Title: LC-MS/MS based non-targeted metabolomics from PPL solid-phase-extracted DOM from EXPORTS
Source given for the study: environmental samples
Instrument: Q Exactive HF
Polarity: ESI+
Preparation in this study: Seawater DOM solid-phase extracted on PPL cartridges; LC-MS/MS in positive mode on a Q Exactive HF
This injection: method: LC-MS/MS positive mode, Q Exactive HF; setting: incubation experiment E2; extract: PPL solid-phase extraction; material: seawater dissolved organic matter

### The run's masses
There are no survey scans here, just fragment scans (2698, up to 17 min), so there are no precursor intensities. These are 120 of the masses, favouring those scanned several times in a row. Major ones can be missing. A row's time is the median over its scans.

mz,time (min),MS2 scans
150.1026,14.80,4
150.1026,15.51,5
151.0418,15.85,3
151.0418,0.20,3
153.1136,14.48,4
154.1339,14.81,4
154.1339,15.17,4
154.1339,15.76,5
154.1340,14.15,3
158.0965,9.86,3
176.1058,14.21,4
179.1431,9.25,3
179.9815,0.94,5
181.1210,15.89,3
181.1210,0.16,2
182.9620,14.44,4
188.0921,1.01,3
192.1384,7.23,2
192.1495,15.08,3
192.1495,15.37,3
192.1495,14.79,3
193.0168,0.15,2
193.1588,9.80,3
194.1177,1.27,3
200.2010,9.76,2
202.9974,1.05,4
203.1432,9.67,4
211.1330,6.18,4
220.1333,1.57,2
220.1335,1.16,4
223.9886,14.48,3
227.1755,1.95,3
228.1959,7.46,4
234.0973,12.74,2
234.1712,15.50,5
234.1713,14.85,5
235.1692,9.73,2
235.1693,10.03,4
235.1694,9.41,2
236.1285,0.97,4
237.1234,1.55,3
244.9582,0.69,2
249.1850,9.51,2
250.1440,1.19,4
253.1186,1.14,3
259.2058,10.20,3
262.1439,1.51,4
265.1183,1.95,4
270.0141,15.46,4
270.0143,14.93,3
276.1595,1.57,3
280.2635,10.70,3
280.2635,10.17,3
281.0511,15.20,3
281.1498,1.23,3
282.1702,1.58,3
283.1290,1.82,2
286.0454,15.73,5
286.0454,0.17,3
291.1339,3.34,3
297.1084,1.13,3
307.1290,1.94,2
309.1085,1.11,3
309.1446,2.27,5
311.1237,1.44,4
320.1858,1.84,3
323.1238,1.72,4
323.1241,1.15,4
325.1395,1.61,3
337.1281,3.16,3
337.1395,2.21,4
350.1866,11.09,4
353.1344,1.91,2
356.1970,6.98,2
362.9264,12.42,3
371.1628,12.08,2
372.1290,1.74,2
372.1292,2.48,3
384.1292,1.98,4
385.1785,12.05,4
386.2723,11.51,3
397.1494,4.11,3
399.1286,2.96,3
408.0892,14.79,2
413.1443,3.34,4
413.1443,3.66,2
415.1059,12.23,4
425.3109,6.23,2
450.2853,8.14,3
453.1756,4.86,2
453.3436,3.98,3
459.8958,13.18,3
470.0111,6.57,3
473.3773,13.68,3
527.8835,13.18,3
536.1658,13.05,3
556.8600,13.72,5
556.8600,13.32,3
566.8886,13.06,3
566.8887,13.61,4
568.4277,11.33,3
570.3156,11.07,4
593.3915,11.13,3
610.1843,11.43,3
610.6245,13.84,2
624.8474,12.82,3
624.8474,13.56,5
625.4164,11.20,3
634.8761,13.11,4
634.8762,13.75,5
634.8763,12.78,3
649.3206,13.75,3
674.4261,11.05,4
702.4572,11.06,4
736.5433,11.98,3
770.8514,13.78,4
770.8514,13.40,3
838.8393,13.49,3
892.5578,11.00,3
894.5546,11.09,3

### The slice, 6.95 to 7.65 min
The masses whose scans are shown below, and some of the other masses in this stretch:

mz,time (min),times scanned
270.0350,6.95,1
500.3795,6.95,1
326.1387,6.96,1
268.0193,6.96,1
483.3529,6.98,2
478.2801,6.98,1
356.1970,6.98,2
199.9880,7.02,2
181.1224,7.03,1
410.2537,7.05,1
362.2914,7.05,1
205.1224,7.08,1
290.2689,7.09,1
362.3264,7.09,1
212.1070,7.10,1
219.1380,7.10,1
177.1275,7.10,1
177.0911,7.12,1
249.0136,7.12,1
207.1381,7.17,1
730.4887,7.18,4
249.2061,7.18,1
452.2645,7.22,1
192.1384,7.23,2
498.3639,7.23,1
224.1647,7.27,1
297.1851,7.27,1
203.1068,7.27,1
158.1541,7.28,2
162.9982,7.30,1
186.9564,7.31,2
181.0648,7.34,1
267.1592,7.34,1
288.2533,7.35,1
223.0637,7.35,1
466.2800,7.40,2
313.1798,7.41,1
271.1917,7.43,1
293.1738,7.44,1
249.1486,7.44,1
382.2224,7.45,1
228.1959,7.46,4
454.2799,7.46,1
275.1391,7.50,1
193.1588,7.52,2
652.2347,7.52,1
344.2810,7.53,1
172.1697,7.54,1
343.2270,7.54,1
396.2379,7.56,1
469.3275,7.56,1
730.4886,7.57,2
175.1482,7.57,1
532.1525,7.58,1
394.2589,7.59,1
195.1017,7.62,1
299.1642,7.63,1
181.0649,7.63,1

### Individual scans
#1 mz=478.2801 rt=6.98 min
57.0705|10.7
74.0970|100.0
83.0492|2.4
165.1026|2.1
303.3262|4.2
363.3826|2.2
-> Ion formula probably C26H40NO7+. A better scan would help confirm this. Estimated probability 0.82.
Annotated peaks: 57.0705 C4H9+; 74.0970 C4H12N+

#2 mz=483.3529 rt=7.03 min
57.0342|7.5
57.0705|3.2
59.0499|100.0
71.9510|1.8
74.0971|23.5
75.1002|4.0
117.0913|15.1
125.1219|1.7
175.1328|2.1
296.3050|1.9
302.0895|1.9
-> Likely PPG (8), CC(O)COC(C)COC(C)COC(C)COC(C)COC(C)COC(C)COC(C)CO or a close isomer (C24H50O9, [M+H]+). Estimated probability 0.78.
Annotated peaks: 57.0342 C3H5O+; 59.0499 C3H7O+; 117.0913 C6H13O2+
Structure candidates for C24H50O9 [M+H]+, most likely first: PPG (8), CC(O)COC(C)COC(C)COC(C)COC(C)COC(C)COC(C)COC(C)CO, p=0.43; CC(O)COC(C)COC(C)COC(C)COCC(C)OCC(C)OCC(C)OCC(C)O, p=0.06; something else, p=0.51

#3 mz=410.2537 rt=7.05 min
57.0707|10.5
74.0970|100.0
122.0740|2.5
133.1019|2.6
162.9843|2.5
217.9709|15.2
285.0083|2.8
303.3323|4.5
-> Ion formula probably C22H36NO6+. Estimated probability 0.58.
Annotated peaks: 57.0707 C4H9+; 74.0970 C4H12N+
Structure candidates for C22H35NO6 [M+H]+, most likely first: CCCCNC(=O)C1OC2OC3(CCCCC3)OC2C2OC3(CCCCC3)OC12, p=0.25; something else, p=0.75

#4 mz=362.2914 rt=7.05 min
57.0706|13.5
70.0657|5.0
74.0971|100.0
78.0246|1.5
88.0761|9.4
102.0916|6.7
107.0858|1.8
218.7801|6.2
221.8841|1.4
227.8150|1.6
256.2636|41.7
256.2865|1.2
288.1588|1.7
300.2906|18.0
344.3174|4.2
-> Small ions: 102.0916 C5H12NO+, 88.0761 C4H10NO+, 74.0971 C4H12N+.

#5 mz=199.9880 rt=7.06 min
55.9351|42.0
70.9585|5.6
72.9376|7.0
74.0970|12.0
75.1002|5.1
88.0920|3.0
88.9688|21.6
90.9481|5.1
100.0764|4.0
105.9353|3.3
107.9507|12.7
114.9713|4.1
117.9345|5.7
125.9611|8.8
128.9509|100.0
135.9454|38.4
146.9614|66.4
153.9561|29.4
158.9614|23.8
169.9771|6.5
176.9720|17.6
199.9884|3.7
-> Reads as inorganic or metal-containing ion. Estimated probability 0.80.

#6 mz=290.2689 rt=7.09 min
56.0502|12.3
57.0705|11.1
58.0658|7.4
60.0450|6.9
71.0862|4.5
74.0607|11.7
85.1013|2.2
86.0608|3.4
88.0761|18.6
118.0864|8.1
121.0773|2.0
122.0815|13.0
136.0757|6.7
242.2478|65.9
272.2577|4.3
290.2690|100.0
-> C16H36NO3+; most likely C16H35NO3 as [M+H]+. No structure assigned. Estimated probability 0.90. Likely class: Organonitrogen compounds.
Annotated peaks: 56.0502 C3H6N+; 57.0705 C4H9+; 58.0658 C3H8N+; 60.0450 C2H6NO+; 71.0862 C5H11+; 74.0607 C3H8NO+; 86.0608 C4H8NO+; 88.0761 C4H10NO+; 118.0864 C5H12NO2+; 122.0815 C4H12NO3+; 242.2478 C15H32NO+ (loss of CH4O2); 290.2690 C16H36NO3+ (precursor)
Structure candidates for C16H35NO3 [M+H]+, most likely first: N,N-bis(2-hydroxyethyl)dodecan-1-amine oxide, CCCCCCCCCCCC[N+]([O-])(CCO)CCO, p=0.49; something else, p=0.51

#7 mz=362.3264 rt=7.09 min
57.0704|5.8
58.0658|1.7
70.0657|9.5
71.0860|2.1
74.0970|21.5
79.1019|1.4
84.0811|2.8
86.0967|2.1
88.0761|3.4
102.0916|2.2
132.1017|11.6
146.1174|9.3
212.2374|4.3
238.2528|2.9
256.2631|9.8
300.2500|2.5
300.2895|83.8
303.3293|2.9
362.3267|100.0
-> The ion is C20H44NO4+.

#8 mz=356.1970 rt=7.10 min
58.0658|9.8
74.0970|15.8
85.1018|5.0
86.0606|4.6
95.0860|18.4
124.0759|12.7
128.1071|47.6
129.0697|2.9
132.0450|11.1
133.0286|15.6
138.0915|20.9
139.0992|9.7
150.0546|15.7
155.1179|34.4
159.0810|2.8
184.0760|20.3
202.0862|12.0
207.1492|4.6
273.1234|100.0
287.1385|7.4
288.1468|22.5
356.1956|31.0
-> Ion formula probably C20H26N3O3+. Estimated probability 0.53.
Annotated peaks: 58.0658 C3H8N+; 74.0970 C4H12N+; 85.1018 C6H13+; 86.0606 C4H8NO+; 95.0860 C7H11+; 124.0759 C7H10NO+; 128.1071 C7H14NO+; 132.0450 C8H6NO+; 133.0286 C8H5O2+; 138.0915 C8H12NO+; 150.0546 C8H8NO2+; 155.1179 C8H15N2O+; 184.0760 C12H10NO+; 202.0862 C12H12NO2+; 207.1492 C12H19N2O+; 273.1234 C15H17N2O3+ (loss of C5H9N); 288.1468 C16H20N2O3+•; 356.1956 C20H26N3O3+ (precursor)

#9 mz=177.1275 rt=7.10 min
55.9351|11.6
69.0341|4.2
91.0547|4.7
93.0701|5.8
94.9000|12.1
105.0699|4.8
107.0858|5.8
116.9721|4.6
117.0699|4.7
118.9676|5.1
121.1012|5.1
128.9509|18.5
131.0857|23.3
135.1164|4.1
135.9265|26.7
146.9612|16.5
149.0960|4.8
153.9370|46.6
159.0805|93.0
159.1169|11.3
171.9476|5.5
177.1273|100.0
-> C12H17O+; most likely C12H16O as [M+H]+. No structure assigned. Much of the strong signal is not assigned to this ion.

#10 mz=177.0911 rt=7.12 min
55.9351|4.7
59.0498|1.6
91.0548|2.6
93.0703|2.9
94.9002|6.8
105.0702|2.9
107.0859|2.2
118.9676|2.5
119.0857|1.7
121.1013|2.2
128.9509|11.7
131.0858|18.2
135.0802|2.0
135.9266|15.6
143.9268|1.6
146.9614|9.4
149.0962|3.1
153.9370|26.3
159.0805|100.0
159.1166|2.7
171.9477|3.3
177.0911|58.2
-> C11H13O2+; most likely C11H12O2 as [M+H]+. No structure assigned. Estimated probability 0.85.
Annotated peaks: 131.0858 C10H11+ (loss of CH2O2); 159.0805 C11H11O+ (loss of H2O); 177.0911 C11H13O2+ (precursor)

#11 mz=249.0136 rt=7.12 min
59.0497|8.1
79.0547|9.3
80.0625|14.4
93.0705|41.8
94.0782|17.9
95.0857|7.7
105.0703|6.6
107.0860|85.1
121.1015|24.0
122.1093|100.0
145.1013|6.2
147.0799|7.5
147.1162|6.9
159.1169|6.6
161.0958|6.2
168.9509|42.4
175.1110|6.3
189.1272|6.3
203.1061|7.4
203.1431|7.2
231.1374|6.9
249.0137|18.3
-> No annotation.

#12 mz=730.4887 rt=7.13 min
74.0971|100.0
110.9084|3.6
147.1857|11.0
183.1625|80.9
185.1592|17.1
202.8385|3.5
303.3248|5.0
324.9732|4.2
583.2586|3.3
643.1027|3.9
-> Candidate ion formulas, none certain: C42H68NO9+, score 0.38. Small ions: 74.0971 C4H12N+.

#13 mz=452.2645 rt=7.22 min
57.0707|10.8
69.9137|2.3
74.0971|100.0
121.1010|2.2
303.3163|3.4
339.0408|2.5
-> Ion formula probably C24H38NO7+. A better scan would help confirm this. Estimated probability 0.72.
Annotated peaks: 57.0707 C4H9+; 74.0971 C4H12N+

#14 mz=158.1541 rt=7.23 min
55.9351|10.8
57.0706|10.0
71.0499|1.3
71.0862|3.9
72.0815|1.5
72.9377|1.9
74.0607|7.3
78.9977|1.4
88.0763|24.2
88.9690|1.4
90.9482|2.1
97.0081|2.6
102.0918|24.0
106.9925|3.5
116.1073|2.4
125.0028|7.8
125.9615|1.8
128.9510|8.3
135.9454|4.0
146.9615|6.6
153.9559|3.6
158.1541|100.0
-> C9H20NO+; most likely C9H19NO as [M+H]+. No structure assigned. A better scan would help confirm this. Estimated probability 0.92.
Annotated peaks: 57.0706 C4H9+; 71.0499 C4H7O+ (loss of C5H13N); 71.0862 C5H11+ (loss of C4H9NO); 72.0815 C4H10N+ (loss of C5H10O); 74.0607 C3H8NO+ (loss of C6H12); 88.0763 C4H10NO+ (loss of C5H10); 102.0918 C5H12NO+ (loss of C4H8); 116.1073 C6H14NO+ (loss of C3H6); 158.1541 C9H20NO+ (precursor)
Structure candidates for C9H19NO [M+H]+, most likely first: Nonanamide, CCCCCCCCC(N)=O, p=0.37; something else, p=0.63

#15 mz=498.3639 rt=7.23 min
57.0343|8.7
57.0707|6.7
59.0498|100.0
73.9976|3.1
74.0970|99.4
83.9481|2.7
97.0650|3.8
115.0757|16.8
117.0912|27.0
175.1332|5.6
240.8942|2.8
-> Ion formula probably C24H52NO9+. The call may need more than this one scan. Estimated probability 0.75.
Annotated peaks: 57.0343 C3H5O+; 57.0707 C4H9+; 59.0498 C3H7O+; 115.0757 C6H11O2+; 117.0912 C6H13O2+; 175.1332 C9H19O3+

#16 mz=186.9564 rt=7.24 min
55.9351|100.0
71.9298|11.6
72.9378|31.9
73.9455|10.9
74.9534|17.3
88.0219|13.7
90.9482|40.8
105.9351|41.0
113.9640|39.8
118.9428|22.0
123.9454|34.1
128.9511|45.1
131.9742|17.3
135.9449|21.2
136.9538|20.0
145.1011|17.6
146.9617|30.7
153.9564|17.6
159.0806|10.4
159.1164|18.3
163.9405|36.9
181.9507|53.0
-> Reads as inorganic or metal-containing ion. Estimated probability 0.80.

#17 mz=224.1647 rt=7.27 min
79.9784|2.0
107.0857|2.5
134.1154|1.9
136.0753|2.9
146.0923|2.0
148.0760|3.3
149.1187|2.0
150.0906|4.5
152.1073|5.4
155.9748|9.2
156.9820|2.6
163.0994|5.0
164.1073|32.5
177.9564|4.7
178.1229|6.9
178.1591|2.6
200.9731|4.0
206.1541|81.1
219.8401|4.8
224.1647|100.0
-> C13H22NO2+; most likely C13H21NO2 as [M+H]+. No structure assigned. Estimated probability 0.85.
Annotated peaks: 152.1073 C9H14NO+ (loss of C4H8O); 164.1073 C10H14NO+ (loss of C3H8O); 178.1229 C11H16NO+ (loss of C2H6O); 206.1541 C13H20NO+ (loss of H2O); 224.1647 C13H22NO2+ (precursor)

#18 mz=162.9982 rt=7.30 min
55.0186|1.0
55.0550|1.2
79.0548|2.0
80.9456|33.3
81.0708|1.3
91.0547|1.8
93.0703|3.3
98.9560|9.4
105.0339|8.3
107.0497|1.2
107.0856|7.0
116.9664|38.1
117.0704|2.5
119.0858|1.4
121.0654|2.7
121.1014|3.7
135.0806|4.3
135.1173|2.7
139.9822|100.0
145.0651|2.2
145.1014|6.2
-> Reads as inorganic or metal-containing ion. A better scan would help confirm this. Estimated probability 0.78.

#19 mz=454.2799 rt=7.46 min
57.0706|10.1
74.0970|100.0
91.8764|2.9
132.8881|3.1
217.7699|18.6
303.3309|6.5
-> Ion formula probably C24H40NO7+. Another ion of the same compound would help confirm this. Estimated probability 0.67.
Annotated peaks: 57.0706 C4H9+; 74.0970 C4H12N+

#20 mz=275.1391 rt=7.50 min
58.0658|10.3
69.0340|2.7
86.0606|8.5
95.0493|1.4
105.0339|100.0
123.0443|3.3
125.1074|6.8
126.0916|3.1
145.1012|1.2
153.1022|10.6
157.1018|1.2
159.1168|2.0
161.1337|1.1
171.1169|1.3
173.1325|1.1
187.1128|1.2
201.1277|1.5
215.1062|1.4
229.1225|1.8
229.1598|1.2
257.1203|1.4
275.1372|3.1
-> Ion formula probably C15H19N2O3+. Estimated probability 0.68.
Annotated peaks: 58.0658 C3H8N+; 86.0606 C4H8NO+; 105.0339 C7H5O+; 125.1074 C7H13N2+; 153.1022 C8H13N2O+; 275.1372 C15H19N2O3+ (precursor)

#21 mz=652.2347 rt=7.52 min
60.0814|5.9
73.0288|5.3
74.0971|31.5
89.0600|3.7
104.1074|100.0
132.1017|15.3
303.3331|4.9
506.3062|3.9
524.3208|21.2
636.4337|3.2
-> Small ions: 104.1074 C5H14NO+, 74.0971 C4H12N+, 73.0288 C3H5O2+, 60.0814 C3H10N+.

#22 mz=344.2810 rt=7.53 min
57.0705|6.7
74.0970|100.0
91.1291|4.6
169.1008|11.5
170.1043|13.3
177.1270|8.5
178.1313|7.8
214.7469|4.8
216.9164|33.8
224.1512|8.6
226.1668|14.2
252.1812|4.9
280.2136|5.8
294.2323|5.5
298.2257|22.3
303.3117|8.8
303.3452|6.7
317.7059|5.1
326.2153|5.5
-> Small ions: 74.0970 C4H12N+, 57.0705 C4H9+.

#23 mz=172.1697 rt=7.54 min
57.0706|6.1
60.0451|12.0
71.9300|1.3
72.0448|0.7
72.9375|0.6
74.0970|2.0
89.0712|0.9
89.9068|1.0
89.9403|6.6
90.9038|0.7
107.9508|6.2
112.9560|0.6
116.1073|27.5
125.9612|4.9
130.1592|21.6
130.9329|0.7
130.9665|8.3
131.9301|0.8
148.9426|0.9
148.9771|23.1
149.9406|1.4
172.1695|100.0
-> [M+H]+ of C10H21NO; best candidate, uncertain: N,N-Dibutylacetamide, CCCCN(CCCC)C(C)=O. Estimated probability 0.67.
Annotated peaks: 57.0706 C4H9+; 60.0451 C2H6NO+; 74.0970 C4H12N+ (loss of C6H10O); 116.1073 C6H14NO+ (loss of C4H8); 130.1592 C8H20N+ (loss of C2H2O); 172.1695 C10H22NO+ (precursor)
Structure candidates for C10H21NO [M+H]+, most likely first: N,N-Dibutylacetamide, CCCCN(CCCC)C(C)=O, p=0.67; something else, p=0.33

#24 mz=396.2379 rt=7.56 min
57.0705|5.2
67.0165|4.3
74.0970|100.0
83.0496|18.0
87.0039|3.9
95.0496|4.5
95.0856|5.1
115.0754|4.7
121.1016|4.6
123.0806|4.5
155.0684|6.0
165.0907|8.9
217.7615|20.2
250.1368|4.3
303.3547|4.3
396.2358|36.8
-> Ion formula probably C21H34NO6+. Estimated probability 0.75.
Annotated peaks: 57.0705 C4H9+; 74.0970 C4H12N+; 83.0496 C5H7O+; 95.0496 C6H7O+; 95.0856 C7H11+; 115.0754 C6H11O2+; 121.1016 C9H13+; 123.0806 C8H11O+; 165.0907 C10H13O2+; 396.2358 C21H34NO6+ (precursor)

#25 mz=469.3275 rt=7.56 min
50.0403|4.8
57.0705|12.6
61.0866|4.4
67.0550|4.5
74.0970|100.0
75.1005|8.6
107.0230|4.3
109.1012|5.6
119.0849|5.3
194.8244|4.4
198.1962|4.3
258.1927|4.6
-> Candidate ion formulas, none certain: C25H45N2O6+, score 0.32. Small ions: 109.1012 C8H13+, 74.0970 C4H12N+, 57.0705 C4H9+.

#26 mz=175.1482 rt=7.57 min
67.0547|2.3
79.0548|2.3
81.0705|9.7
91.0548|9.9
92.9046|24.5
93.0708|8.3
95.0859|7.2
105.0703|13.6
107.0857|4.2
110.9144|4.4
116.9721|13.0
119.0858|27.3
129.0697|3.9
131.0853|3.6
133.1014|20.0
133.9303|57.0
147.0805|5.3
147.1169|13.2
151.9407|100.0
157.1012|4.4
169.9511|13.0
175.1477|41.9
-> The ion is C13H19+. Possibly formed in the source. Much of the strong signal is not assigned to this ion.

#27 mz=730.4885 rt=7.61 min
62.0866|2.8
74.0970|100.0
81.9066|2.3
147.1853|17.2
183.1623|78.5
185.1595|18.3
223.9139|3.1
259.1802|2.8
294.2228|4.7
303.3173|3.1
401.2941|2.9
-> Candidate ion formulas, none certain: C42H68NO9+, score 0.37. Small ions: 74.0970 C4H12N+.

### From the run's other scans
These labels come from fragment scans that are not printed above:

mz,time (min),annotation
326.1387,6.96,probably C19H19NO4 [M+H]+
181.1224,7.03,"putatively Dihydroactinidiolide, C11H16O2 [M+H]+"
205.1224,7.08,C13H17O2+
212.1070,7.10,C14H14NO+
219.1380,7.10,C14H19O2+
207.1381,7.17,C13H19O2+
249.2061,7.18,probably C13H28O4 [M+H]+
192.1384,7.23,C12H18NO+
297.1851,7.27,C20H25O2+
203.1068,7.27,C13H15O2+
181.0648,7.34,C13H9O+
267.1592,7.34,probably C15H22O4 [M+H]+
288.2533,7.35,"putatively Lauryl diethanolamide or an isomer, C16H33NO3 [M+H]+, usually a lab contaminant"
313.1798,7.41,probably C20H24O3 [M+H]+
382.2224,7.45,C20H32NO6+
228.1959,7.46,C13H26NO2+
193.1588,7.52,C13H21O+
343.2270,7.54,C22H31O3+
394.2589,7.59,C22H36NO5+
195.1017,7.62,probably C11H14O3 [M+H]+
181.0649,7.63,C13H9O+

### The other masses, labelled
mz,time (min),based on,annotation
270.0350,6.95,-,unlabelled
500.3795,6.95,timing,"probably [M+NH4]+ of the molecule that gives 483.3529 (likely PPG (8) or an isomer), usually a lab contaminant"
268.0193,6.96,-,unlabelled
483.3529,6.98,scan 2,"likely PPG (8) or an isomer, C24H50O9 [M+H]+, usually a lab contaminant"
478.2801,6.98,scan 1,tentatively C26H40NO7+
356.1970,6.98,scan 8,tentatively C20H26N3O3+
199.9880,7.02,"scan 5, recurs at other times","probably an inorganic or metal-containing ion (perhaps background, or a peak's tail)"
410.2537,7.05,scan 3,tentatively C22H36NO6+
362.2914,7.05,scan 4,unlabelled
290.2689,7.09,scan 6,probably C16H35NO3 [M+H]+
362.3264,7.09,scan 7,probably C20H44NO4+
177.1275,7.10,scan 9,probably C12H16O [M+H]+ (the spectrum may be mixed)
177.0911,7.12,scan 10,probably C11H12O2 [M+H]+
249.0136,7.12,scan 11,unlabelled
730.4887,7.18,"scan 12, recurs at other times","unlabelled (perhaps background, or a peak's tail)"
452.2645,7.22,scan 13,tentatively C24H38NO7+
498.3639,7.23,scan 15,tentatively C24H52NO9+
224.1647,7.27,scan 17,probably C13H21NO2 [M+H]+
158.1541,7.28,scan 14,probably C9H19NO [M+H]+
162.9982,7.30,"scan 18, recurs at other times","probably an inorganic or metal-containing ion (perhaps background, or a peak's tail)"
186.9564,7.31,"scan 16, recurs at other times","probably an inorganic or metal-containing ion (perhaps background, or a peak's tail)"
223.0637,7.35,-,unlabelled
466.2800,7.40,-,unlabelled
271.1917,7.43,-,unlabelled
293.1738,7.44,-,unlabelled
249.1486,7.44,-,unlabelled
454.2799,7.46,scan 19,tentatively C24H40NO7+
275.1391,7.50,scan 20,tentatively C15H19N2O3+
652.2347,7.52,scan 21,unlabelled
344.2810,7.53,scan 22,unlabelled
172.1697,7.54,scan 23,"tentatively N,N-Dibutylacetamide, C10H21NO [M+H]+, usually a lab contaminant"
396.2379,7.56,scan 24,tentatively C21H34NO6+
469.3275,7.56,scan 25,unlabelled
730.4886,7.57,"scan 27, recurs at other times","unlabelled (perhaps background, or a peak's tail)"
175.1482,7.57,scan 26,probably C13H19+ (the spectrum may be mixed)
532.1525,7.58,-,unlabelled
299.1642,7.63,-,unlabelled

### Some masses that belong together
- At 6.98 min, 2 masses probably come from one molecule, likely PPG (8) or an isomer (C24H50O9), usually a lab contaminant: 483.3529 [M+H]+ and 500.3795 [M+NH4]+.